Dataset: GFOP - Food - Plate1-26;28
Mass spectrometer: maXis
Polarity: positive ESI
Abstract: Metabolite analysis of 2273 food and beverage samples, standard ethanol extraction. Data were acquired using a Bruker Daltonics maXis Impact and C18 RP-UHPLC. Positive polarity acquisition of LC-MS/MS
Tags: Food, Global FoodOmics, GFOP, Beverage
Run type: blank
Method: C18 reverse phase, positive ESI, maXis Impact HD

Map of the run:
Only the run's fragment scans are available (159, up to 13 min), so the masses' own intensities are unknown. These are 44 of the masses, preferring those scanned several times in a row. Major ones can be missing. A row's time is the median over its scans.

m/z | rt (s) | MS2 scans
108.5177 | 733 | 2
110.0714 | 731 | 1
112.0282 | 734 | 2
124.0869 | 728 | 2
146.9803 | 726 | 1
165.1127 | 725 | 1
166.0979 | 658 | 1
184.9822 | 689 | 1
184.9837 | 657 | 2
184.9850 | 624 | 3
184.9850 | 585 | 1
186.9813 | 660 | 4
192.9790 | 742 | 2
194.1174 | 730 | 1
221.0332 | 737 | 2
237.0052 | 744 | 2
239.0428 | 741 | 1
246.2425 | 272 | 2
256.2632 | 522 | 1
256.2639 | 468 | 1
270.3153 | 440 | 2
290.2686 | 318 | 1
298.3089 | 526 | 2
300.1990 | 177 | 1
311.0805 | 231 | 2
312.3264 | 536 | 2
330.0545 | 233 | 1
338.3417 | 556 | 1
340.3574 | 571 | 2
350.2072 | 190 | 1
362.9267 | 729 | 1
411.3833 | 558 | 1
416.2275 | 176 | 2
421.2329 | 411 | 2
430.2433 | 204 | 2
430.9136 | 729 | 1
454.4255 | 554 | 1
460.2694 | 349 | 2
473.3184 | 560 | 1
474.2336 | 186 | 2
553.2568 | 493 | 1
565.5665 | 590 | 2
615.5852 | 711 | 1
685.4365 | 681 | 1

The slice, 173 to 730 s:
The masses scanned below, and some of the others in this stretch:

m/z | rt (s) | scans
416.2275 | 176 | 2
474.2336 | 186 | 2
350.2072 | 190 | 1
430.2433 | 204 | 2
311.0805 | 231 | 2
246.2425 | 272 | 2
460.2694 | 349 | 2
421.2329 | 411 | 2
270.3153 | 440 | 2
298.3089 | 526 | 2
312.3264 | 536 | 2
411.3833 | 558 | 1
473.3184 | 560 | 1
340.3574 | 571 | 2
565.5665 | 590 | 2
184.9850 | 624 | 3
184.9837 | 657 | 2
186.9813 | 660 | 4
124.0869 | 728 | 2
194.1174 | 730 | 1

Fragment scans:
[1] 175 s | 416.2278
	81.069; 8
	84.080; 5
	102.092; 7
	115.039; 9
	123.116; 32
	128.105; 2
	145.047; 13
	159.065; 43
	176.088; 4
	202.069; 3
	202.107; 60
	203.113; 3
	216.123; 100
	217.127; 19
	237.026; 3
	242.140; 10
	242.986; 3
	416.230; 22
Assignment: Ion C20H34NO8+, likely [M+H]+ of C20H33NO8; structure open.
Possible structures for C20H33NO8 [M+H]+ (probability): COC(=O)CCC(=O)OCCN1C(C)(C)CC(OC(=O)CCC(=O)O)CC1(C)C (in silico): 17%; not listed: 83%
Peaks: 84.080 C5H10N+; 102.092 C5H12NO+; 115.039 C5H7O3+; 123.116 C9H15+; 159.065 C7H11O4+; 202.107 C9H16NO4+; 216.123 C10H18NO4+; 242.140 C12H20NO4+; 416.230 C20H34NO8+ precursor

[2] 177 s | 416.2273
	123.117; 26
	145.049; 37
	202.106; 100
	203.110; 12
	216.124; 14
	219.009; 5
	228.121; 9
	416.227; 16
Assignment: Ion C20H34NO8+, likely [M+H]+ of C20H33NO8; structure open.
Possible structures for C20H33NO8 [M+H]+ (probability): COC(=O)CCC(=O)OC1CC(C)(C)N(CCOC(=O)CCC(=O)O)C(C)(C)C1 (in silico): 21%; not listed: 79%
Peaks: 123.117 C9H15+; 145.049 C6H9O4+; 202.106 C9H16NO4+; 216.124 C10H18NO4+; 416.227 C20H34NO8+ precursor

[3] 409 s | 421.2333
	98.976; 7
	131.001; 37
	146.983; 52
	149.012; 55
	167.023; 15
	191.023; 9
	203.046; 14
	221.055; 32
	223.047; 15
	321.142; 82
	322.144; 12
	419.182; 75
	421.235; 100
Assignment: C18H39O7P, seen as [M+Na]+; assigned to Tri(butoxyethyl)phosphate, CCCCOCCOP(=O)(OCCOCCCC)OCCOCCCC. Class: Organic phosphoric acids and derivatives.
Possible structures for C18H39O7P [M+Na]+ (probability): Tri(butoxyethyl)phosphate, CCCCOCCOP(=O)(OCCOCCCC)OCCOCCCC: 91%; not listed: 9%
Peaks: 146.983 C4H4O4P+; 221.055 C6H15NaO5P+; 321.142 C12H27NaO6P+; 421.235 C18H39NaO7P+ precursor

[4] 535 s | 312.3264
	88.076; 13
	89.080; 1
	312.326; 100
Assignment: Composition C20H42NO+; not identified further.
Peaks: 88.076 C4H10NO+; 312.326 C20H42NO+ precursor

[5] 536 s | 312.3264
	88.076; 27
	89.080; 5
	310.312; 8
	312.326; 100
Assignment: Composition C20H42NO+; not identified further.
Peaks: 88.076 C4H10NO+; 312.326 C20H42NO+ precursor

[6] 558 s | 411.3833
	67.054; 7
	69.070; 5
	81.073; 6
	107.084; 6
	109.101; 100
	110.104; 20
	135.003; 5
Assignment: Composition C26H51O3+; not identified further. Class: Fatty Acyls.
Peaks: 67.054 C5H7+; 69.070 C5H9+; 109.101 C8H13+

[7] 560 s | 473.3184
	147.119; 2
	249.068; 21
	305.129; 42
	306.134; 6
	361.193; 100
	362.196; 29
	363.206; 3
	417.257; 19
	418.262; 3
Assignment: Ion C29H46O3P+, likely [M+H]+ of C29H45O3P; structure open. Class: Benzene and substituted derivatives.
Possible structures for C29H45O3P [M+H]+ (probability): CC(C)(C)c1ccc(OP(C)(=O)Oc2ccc(C(C)(C)C)cc2C(C)(C)C)c(C(C)(C)C)c1: 25%; bis(2,4-ditert-butylphenyl) methyl phosphite, COP(Oc1ccc(C(C)(C)C)cc1C(C)(C)C)Oc1ccc(C(C)(C)C)cc1C(C)(C)C: 14%; Cc1cc(C(C)(C)C)c(OP(O)Oc2ccc(C(C)(C)C)cc2C(C)(C)C)c(C(C)(C)C)c1: 11%; not listed: 50%
Peaks: 249.068 C13H14O3P+; 305.129 C17H22O3P+; 361.193 C21H30O3P+; 417.257 C25H38O3P+ (C4H8 lost)

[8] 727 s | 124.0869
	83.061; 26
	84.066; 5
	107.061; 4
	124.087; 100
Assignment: Composition C6H10N3+; not identified further.
Peaks: 83.061 C4H7N2+ (C2H3N lost); 107.061 C6H7N2+ (NH3 lost); 124.087 C6H10N3+ precursor

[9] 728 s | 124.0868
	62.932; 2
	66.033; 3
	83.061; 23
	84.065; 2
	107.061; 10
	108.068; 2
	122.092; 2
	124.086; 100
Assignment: Composition C6H10N3+; not identified further. Class: Diazines.
Peaks: 66.033 C4H4N+ (C2H6N2 lost); 83.061 C4H7N2+ (C2H3N lost); 107.061 C6H7N2+ (NH3 lost); 124.086 C6H10N3+ precursor

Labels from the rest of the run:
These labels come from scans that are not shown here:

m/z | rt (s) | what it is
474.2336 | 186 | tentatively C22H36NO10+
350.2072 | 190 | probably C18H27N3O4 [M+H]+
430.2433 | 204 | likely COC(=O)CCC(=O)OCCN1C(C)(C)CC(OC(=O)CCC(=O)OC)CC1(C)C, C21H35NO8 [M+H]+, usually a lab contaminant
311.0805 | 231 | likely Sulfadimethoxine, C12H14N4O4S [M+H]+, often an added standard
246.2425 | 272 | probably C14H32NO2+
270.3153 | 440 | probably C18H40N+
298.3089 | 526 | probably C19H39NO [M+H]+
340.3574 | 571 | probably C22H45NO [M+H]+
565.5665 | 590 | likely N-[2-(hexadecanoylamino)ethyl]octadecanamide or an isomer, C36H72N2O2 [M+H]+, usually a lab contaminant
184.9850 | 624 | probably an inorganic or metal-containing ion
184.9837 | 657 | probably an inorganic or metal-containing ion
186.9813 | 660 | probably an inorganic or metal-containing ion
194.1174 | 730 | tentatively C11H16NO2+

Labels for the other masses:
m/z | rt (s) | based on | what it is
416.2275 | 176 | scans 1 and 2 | probably C20H33NO8 [M+H]+
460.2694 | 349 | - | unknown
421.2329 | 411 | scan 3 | Tri(butoxyethyl)phosphate, C18H39O7P [M+Na]+, usually a lab contaminant
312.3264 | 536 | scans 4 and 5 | C20H42NO+
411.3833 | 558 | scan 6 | C26H51O3+
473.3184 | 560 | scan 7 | probably C29H45O3P [M+H]+
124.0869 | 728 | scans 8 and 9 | C6H10N3+